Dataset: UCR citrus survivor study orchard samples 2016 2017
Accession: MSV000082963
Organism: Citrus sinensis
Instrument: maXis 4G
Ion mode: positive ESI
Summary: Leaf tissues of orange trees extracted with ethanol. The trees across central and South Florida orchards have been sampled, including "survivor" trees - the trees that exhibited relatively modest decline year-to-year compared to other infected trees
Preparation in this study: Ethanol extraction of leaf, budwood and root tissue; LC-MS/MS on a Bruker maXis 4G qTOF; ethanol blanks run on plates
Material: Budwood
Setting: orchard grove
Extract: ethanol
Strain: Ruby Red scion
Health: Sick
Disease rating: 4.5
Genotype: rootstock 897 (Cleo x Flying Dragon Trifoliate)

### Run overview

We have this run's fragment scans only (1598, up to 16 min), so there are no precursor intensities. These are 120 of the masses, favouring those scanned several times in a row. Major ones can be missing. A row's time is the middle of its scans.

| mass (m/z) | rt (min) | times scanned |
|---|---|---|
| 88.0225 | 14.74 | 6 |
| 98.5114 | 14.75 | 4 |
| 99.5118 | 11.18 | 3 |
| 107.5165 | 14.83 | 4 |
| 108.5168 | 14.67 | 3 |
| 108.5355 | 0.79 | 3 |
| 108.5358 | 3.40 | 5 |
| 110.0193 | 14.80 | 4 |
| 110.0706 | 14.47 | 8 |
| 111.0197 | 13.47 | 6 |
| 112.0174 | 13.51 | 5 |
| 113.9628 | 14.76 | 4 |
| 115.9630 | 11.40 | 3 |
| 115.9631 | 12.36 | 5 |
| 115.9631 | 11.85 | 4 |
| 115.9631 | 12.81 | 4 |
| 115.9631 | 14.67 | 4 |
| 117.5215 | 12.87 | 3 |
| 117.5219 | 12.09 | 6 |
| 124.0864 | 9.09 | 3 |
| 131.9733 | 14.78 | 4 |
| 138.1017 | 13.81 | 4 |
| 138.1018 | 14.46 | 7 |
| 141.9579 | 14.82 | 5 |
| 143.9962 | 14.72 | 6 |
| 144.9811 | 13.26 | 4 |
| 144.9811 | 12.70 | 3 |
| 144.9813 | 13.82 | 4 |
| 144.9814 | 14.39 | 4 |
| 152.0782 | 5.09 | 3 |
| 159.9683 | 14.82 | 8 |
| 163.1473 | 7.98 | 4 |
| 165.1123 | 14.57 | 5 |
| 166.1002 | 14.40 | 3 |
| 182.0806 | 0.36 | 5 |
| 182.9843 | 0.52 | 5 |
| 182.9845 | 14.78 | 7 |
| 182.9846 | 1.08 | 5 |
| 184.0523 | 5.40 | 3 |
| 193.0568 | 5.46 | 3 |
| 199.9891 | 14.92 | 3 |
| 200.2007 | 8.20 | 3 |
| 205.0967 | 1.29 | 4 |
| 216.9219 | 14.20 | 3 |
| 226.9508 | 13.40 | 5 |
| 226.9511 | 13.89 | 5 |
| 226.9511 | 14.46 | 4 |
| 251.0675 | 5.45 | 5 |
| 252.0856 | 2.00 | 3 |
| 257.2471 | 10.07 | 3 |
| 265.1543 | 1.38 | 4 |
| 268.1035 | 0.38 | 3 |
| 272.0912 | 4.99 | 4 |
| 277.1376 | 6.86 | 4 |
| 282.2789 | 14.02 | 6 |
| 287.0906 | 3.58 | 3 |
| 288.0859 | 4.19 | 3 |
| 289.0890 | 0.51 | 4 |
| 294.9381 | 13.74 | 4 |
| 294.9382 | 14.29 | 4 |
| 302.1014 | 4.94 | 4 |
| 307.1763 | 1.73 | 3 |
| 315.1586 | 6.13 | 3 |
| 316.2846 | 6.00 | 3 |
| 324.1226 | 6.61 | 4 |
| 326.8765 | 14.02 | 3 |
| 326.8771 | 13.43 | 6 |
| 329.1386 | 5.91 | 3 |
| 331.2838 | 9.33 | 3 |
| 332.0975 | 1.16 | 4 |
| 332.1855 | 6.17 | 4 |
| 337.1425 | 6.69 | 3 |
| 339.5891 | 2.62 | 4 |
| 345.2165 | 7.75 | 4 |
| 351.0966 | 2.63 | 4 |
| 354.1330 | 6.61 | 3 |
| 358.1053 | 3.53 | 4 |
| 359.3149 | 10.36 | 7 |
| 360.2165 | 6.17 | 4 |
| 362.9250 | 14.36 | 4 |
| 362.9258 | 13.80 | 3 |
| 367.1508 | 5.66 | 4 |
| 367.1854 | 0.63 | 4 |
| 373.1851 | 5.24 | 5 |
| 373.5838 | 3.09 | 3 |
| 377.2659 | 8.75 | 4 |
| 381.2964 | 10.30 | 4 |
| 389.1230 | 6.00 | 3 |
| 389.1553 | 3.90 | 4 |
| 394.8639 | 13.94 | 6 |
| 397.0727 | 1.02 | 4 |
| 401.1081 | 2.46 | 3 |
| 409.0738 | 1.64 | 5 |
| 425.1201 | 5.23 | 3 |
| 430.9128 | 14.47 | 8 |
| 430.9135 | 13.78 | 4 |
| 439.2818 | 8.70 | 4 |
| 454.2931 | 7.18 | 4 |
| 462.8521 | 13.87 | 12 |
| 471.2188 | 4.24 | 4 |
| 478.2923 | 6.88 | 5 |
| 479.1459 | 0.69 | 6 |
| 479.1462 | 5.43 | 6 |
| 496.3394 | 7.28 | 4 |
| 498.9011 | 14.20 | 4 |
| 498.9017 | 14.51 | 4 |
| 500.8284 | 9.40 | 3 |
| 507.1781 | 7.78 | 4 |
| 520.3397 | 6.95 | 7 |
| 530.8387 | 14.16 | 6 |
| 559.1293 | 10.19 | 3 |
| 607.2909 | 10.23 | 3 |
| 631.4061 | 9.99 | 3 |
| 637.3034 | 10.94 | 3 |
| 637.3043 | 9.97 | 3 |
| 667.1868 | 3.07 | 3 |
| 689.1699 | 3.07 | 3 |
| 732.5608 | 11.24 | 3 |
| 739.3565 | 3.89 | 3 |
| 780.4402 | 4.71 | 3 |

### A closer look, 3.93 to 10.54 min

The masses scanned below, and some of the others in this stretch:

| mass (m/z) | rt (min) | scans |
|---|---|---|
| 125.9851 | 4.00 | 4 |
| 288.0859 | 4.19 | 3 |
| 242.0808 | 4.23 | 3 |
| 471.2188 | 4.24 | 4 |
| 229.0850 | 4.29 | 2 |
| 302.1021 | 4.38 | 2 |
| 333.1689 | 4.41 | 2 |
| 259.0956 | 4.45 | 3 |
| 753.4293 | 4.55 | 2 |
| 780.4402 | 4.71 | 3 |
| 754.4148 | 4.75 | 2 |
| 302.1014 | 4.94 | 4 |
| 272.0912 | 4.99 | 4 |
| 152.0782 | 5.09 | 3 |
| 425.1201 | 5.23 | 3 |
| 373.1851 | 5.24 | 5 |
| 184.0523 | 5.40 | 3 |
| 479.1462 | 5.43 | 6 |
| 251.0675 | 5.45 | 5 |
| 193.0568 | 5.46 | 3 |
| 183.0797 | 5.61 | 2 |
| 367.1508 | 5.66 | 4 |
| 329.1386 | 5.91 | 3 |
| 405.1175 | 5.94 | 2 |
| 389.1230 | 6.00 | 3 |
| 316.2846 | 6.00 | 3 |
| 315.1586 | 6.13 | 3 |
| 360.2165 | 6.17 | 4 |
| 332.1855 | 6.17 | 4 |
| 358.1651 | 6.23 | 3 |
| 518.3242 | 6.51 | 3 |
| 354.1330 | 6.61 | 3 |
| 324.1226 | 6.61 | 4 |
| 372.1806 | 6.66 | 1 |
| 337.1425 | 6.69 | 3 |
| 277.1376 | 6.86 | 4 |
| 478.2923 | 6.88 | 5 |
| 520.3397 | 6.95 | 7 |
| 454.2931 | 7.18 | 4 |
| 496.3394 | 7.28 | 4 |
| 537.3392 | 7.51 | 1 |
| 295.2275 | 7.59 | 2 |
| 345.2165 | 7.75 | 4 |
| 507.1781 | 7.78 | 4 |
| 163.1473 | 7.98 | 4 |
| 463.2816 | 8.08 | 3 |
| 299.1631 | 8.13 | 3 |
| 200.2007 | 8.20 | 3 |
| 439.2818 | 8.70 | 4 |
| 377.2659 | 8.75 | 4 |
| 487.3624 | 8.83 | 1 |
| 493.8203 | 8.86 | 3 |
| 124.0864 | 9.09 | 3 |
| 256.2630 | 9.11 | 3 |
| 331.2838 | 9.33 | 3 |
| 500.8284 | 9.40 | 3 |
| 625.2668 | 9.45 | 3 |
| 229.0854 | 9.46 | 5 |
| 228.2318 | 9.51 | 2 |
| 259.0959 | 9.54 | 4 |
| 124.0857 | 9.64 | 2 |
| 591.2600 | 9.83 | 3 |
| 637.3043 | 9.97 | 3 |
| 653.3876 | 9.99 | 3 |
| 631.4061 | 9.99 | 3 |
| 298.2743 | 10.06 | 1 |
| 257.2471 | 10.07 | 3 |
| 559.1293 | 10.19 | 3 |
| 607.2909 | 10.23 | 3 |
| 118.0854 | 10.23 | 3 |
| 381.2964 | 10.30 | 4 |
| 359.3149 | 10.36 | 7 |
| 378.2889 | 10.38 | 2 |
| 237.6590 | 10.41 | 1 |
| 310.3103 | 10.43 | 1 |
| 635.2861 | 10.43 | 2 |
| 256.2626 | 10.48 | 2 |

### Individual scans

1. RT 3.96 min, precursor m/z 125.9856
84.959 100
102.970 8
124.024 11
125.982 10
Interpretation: Probably not a sample metabolite as such: calcium adduct ion, CaC3H4NO2+. A better scan would help confirm this.

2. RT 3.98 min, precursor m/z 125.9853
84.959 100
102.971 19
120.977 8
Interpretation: Probably not a sample metabolite as such: calcium adduct ion, CaC3H4NO2+.

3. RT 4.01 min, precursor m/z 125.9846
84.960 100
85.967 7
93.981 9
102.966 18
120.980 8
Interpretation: Probably not a sample metabolite as such: calcium adduct ion, CaC3H4NO2+.

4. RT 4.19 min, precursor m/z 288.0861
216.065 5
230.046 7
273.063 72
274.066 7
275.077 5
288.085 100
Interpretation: Likely formula C15H13NO5 ([M+H]+, ion C15H14NO5+).
Assigned peaks: 216.065: C12H10NO3+ loss of C3H4O2; 230.046: C12H8NO4+ loss of C3H6O; 288.085: C15H14NO5+ (precursor)

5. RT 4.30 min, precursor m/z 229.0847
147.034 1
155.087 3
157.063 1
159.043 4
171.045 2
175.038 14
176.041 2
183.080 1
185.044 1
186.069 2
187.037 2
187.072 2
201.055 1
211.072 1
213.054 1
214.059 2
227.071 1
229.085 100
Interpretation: Composition C14H13O3+; not identified further.
Assigned peaks: 157.063: C11H9O+ loss of C3H4O2; 159.043: C10H7O2+ loss of C4H6O; 171.045: C11H7O2+ loss of C3H6O; 175.038: C10H7O3+ loss of C4H6; 183.080: C13H11O+ loss of CH2O2; 187.037: C11H7O3+ loss of C3H6; 201.055: C12H9O3+ loss of C2H4; 213.054: C13H9O3+ loss of CH4; 229.085: C14H13O3+ (precursor)
Ranked candidates for C14H12O3 [M+H]+: angenomalin, C=C(C)C1Cc2c(ccc3ccc(=O)oc23)O1: 0.15; 2-prop-1-en-2-yl-2,3-dihydrofuro[2,3-g]chromen-6-one, C=C(C)C1Cc2cc3oc(=O)ccc3cc2O1: 0.03; something else: 0.82

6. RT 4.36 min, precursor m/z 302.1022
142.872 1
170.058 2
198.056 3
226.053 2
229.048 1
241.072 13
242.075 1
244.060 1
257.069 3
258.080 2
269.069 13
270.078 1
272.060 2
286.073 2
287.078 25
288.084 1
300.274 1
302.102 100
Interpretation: Likely formula C16H15NO5 ([M+H]+, ion C16H16NO5+). Class: Quinolines and derivatives.
Assigned peaks: 170.058: C11H8NO+; 198.056: C12H8NO2+; 229.048: C13H9O4+ loss of C3H7NO; 244.060: C13H10NO4+ loss of C3H6O; 270.078: C15H12NO4+ loss of CH4O; 286.073: C15H12NO5+ loss of CH4; 302.102: C16H16NO5+ (precursor)
Ranked candidates for C16H15NO5 [M+H]+: Citpressine I, COc1cc(O)c2c(=O)c3ccc(O)c(OC)c3n(C)c2c1: 0.15; grandisine I, COc1cc(O)c2c(=O)c3ccc(OC)c(O)c3n(C)c2c1: 0.05; something else: 0.80

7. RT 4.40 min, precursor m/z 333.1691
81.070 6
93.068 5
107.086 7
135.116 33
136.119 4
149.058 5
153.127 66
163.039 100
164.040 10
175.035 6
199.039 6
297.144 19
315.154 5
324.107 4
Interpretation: Composition C19H25O5+; not identified further. Another ion of the same compound would help confirm this.
Assigned peaks: 81.070: C6H9+; 107.086: C8H11+; 135.116: C10H15+; 149.058: C9H9O2+; 153.127: C10H17O+; 163.039: C9H7O3+

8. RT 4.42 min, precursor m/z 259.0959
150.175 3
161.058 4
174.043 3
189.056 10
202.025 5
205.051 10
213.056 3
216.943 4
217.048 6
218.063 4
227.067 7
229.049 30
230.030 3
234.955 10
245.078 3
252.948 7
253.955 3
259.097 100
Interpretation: Composition C15H15O4+; not identified further.
Assigned peaks: 161.058: C10H9O2+ loss of C5H6O2; 189.056: C11H9O3+ loss of C4H6O; 213.056: C13H9O3+ loss of C2H6O; 217.048: C12H9O4+ loss of C3H6; 229.049: C13H9O4+ loss of C2H6; 259.097: C15H15O4+ (precursor)
Ranked candidates for C15H14O4 [M+H]+: 5-Methoxyseselin, COc1cc2c(c3oc(=O)ccc13)C=CC(C)(C)O2: 0.05; 3,7-dihydroxy-2,6-bis[(E)-prop-1-enyl]chromen-4-one, CC=Cc1cc2c(=O)c(O)c(C=CC)oc2cc1O: 0.05; something else: 0.90

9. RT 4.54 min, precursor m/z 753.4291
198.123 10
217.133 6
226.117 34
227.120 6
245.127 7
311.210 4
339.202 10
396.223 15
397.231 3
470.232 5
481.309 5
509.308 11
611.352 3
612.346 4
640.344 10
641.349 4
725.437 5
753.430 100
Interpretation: Likely formula C38H56N8O8 ([M+H]+, ion C38H57N8O8+).
Assigned peaks: 198.123: C9H16N3O2+; 217.133: C13H17N2O+; 226.117: C10H16N3O3+; 725.437: C37H57N8O7+ loss of CO; 753.430: C38H57N8O8+ (precursor)

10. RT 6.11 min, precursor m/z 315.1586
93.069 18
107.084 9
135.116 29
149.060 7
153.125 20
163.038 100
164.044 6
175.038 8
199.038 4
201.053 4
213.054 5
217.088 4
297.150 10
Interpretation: Composition C19H23O4+; not identified further.
Assigned peaks: 93.069: C7H9+; 135.116: C10H15+; 149.060: C9H9O2+; 163.038: C9H7O3+; 175.038: C10H7O3+; 199.038: C12H7O3+; 201.053: C12H9O3+; 213.054: C13H9O3+; 297.150: C19H21O3+ loss of H2O

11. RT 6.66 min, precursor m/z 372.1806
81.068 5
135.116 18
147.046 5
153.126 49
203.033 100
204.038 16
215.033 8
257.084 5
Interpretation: Likely formula C21H22O5 ([M+NH4]+, ion C21H26NO5+).
Assigned peaks: 135.116: C10H15+; 153.126: C10H17O+; 203.033: C11H7O4+; 215.033: C12H7O4+
Ranked candidates for C21H22O5 [M+NH4]+: Epoxybergamottin, CC(=CCOc1c2ccoc2cc2oc(=O)ccc12)CCC1OC1(C)C: 0.17; something else: 0.83

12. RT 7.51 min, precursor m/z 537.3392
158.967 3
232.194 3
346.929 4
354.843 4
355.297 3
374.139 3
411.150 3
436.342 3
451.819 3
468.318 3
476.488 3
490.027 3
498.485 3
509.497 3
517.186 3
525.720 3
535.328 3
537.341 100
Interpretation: Composition C28H50NaO8+; not identified further. Another ion of the same compound would help confirm this.

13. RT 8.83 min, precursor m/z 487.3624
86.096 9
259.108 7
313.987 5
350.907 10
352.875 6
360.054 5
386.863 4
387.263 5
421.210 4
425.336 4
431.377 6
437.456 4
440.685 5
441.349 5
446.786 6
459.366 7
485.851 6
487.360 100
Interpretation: Precursor loses CO to 459.366. By mass alone: 86.096 C5H12N+. Possible markers: 86.096 (leucine or isoleucine immonium).

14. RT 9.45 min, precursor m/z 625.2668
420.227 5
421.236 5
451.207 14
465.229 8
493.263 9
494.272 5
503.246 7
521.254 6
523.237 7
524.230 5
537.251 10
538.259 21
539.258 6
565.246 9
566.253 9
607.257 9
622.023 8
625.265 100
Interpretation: Tentative composition C35H37N4O7+.
Assigned peaks: 420.227: C25H30N3O3+; 493.263: C31H33N4O2+; 494.272: C33H36NO3+; 523.237: C31H31N4O4+; 537.251: C32H33N4O4+ loss of C3H4O3; 539.258: C33H35N2O5+ loss of C2H2N2O2; 565.246: C33H33N4O5+ loss of C2H4O2; 607.257: C35H35N4O6+ loss of H2O; 625.265: C35H37N4O7+ (precursor)

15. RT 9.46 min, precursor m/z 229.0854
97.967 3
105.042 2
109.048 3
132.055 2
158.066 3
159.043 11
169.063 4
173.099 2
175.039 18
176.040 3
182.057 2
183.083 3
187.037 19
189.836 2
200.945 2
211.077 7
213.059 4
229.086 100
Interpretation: Likely formula C14H12O3 ([M+H]+, ion C14H13O3+).

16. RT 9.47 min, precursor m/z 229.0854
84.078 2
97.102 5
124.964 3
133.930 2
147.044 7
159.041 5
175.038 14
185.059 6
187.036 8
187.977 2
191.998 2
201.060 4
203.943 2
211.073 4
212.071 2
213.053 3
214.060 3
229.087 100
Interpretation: Composition C14H13O3+; not identified further.

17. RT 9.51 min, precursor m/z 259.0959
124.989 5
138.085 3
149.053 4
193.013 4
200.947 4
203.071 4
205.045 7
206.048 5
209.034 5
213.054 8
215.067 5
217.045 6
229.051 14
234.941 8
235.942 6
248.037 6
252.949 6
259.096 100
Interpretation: Tentative composition C15H15O4+.

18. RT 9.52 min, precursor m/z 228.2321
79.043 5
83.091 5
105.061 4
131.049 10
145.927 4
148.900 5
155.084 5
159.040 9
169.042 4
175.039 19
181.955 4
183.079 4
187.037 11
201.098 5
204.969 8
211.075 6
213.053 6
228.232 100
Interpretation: Tentative composition C14H30NO+. A better scan would help confirm this.

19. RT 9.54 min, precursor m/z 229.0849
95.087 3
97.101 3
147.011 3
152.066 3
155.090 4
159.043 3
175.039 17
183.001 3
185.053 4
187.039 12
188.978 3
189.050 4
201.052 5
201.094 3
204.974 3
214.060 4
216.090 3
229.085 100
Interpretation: Composition C14H13O3+; not identified further.

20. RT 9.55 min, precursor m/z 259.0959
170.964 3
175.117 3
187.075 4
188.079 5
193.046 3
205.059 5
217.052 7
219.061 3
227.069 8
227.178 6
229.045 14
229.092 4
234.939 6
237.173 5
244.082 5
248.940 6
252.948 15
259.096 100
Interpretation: Composition C15H15O4+; not identified further. A better scan would help confirm this.

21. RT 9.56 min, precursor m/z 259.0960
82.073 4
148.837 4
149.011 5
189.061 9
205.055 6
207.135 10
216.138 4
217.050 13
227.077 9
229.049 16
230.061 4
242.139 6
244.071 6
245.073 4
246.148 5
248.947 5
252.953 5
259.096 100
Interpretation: Tentative composition C15H15O4+.

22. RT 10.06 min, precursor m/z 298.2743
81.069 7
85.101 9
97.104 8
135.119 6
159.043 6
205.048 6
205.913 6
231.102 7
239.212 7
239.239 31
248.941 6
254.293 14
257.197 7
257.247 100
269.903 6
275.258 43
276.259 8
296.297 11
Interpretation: Composition C18H36NO2+; not identified further.
Assigned peaks: 81.069: C6H9+; 85.101: C6H13+; 257.247: C16H33O2+ loss of C2H3N

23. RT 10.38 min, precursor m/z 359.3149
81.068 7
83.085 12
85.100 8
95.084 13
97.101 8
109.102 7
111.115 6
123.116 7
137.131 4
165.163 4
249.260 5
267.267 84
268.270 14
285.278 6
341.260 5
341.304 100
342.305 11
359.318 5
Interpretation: Tentative: MG 18:0 (C21H42O4, [M+H]+).
Assigned peaks: 83.085: C6H11+; 85.100: C6H13+; 95.084: C7H11+; 97.101: C7H13+; 109.102: C8H13+; 123.116: C9H15+; 137.131: C10H17+; 165.163: C12H21+; 267.267: C18H35O+ loss of C3H8O3; 285.278: C18H37O2+ loss of C3H6O2; 341.304: C21H41O3+ loss of H2O; 359.318: C21H43O4+ (precursor)

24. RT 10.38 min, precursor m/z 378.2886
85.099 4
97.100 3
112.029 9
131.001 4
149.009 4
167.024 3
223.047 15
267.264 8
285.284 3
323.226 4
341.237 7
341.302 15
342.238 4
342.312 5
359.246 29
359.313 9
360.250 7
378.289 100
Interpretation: Precursor loses HCl to 342.312. By mass alone: 97.100 C7H13+.

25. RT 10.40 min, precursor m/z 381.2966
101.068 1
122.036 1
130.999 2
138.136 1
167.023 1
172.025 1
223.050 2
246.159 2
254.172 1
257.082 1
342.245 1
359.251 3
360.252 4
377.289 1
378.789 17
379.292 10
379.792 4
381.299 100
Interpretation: Appears at about the same time as scan 23, and the two masses fit one molecule, C21H42O4, as [M+H]+ there and [M+Na]+ here. That would make the ion C21H42NaO4+.

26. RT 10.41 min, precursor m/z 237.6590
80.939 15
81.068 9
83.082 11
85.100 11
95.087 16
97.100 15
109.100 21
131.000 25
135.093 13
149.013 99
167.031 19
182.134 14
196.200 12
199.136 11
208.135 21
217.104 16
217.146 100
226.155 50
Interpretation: No annotation.

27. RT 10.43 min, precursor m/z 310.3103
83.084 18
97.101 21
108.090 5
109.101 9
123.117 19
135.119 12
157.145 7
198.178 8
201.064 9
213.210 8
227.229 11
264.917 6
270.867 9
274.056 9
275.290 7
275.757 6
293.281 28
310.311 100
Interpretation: Likely formula C20H39NO ([M+H]+, ion C20H40NO+).

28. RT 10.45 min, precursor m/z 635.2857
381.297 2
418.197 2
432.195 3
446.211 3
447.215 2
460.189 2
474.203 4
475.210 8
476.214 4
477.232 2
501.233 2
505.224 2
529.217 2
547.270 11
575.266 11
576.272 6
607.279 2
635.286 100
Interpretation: Likely formula C37H38N4O6 ([M+H]+, ion C37H39N4O6+). Class: Tetrapyrroles and derivatives. A better scan would help confirm this.
Assigned peaks: 432.195: C30H26NO2+; 547.270: C34H35N4O3+ loss of C3H4O3; 575.266: C35H35N4O4+ loss of C2H4O2; 635.286: C37H39N4O6+ (precursor)

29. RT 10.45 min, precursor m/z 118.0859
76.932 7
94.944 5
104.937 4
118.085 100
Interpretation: Composition C5H12NO2+; not identified further. A better scan would help confirm this.

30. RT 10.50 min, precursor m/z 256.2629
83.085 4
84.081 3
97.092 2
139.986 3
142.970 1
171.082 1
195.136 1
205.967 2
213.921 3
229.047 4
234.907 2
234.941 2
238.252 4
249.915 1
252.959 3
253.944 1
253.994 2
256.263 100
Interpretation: Tentative composition C16H34NO+.

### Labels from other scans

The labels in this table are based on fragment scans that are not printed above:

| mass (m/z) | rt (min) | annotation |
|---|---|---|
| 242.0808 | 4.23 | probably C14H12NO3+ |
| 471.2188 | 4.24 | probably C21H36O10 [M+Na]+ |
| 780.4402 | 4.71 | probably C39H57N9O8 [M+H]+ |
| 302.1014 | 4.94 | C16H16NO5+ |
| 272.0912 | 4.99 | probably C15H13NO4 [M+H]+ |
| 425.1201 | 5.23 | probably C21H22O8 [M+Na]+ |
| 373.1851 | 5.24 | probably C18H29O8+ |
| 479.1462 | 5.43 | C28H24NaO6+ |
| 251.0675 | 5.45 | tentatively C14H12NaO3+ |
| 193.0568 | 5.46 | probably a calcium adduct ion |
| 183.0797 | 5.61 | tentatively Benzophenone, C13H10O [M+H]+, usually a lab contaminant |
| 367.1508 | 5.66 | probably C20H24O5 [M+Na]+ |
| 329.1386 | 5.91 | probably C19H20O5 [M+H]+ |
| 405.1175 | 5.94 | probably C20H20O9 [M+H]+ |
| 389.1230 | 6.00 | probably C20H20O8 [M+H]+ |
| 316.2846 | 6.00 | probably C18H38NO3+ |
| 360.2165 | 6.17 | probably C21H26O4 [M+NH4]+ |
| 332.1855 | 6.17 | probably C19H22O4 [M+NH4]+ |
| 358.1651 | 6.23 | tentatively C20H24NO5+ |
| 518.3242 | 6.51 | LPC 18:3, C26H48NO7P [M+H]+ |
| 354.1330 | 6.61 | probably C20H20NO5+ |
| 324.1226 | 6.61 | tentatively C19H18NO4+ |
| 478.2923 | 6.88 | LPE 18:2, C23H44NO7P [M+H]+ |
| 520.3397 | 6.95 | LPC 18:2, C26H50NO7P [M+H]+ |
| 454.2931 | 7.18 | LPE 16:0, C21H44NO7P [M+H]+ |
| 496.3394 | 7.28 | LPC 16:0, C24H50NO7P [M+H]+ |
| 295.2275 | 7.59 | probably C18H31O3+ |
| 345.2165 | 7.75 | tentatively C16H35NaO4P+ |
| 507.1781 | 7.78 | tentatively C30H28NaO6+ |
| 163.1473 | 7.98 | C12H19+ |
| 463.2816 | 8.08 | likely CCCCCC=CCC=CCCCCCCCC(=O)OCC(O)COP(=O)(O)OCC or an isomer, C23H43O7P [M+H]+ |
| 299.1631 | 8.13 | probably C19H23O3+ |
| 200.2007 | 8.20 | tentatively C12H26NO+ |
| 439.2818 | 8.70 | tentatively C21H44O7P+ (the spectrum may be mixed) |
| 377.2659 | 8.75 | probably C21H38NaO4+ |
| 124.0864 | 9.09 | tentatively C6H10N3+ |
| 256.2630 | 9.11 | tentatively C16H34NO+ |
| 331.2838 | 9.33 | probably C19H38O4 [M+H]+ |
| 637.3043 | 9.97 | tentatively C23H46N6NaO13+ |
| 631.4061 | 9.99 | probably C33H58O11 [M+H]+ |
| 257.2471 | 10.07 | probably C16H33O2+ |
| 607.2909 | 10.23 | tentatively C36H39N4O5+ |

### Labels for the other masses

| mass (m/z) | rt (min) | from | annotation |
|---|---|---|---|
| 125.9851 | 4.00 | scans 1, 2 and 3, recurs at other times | probably a calcium adduct ion (perhaps background, or a peak's tail) |
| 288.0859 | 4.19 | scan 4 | probably C15H13NO5 [M+H]+ |
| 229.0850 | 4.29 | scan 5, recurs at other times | C14H13O3+ (perhaps background, or a peak's tail) |
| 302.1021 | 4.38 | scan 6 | probably C16H15NO5 [M+H]+ |
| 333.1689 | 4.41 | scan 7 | probably C19H25O5+ |
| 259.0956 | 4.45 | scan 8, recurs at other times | C15H15O4+ (perhaps background, or a peak's tail) |
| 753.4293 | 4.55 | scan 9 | probably C38H56N8O8 [M+H]+ |
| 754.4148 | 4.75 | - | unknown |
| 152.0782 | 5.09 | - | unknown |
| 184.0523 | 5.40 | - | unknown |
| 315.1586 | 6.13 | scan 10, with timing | probably [M+H]+ of the molecule that gives 332.1855 (C19H22O4) |
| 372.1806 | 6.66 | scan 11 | probably C21H22O5 [M+NH4]+ |
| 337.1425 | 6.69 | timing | probably [M+H-H2O]+ of the molecule that gives 372.1806 (C21H22O5) |
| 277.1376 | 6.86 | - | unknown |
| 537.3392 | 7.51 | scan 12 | probably C28H50NaO8+ |
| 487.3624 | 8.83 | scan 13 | unknown |
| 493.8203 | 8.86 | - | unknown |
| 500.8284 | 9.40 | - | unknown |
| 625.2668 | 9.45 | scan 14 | tentatively C35H37N4O7+ |
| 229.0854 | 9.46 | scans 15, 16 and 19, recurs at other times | probably C14H12O3 [M+H]+ (perhaps background, or a peak's tail) |
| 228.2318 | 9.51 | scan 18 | tentatively C14H30NO+ |
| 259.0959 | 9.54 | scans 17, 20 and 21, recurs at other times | tentatively C15H15O4+ (perhaps background, or a peak's tail) |
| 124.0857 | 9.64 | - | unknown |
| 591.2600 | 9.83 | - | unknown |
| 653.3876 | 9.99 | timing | probably [M+Na]+ of the molecule that gives 631.4061 (C33H58O11) |
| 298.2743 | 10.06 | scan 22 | C18H36NO2+ |
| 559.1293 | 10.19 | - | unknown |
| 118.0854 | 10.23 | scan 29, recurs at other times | probably C5H12NO2+ (perhaps background, or a peak's tail) |
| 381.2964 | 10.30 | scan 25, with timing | probably [M+Na]+ of the molecule that gives 359.3149 (tentatively MG 18:0 or an isomer) |
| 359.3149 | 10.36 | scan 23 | tentatively MG 18:0 or an isomer, C21H42O4 [M+H]+ |
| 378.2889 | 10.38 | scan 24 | unknown |
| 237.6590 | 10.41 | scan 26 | unknown |
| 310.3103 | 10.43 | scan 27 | probably C20H39NO [M+H]+ |
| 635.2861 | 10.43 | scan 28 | probably C37H38N4O6 [M+H]+ |
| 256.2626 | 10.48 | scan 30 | tentatively C16H34NO+ |

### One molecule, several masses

- At 6.17 min, 2 masses probably come from one molecule, C19H22O4: 332.1855 [M+NH4]+ and 315.1586 [M+H]+.
- At 6.66 min, 2 masses probably come from one molecule, C21H22O5: 372.1806 [M+NH4]+ and 337.1425 [M+H-H2O]+.
- At 9.99 min, 2 masses probably come from one molecule, C33H58O11: 631.4061 [M+H]+ and 653.3876 [M+Na]+.
- At 10.36 min, 2 masses probably come from one molecule, tentatively MG 18:0 or an isomer (C21H42O4): 359.3149 [M+H]+ and 381.2964 [M+Na]+.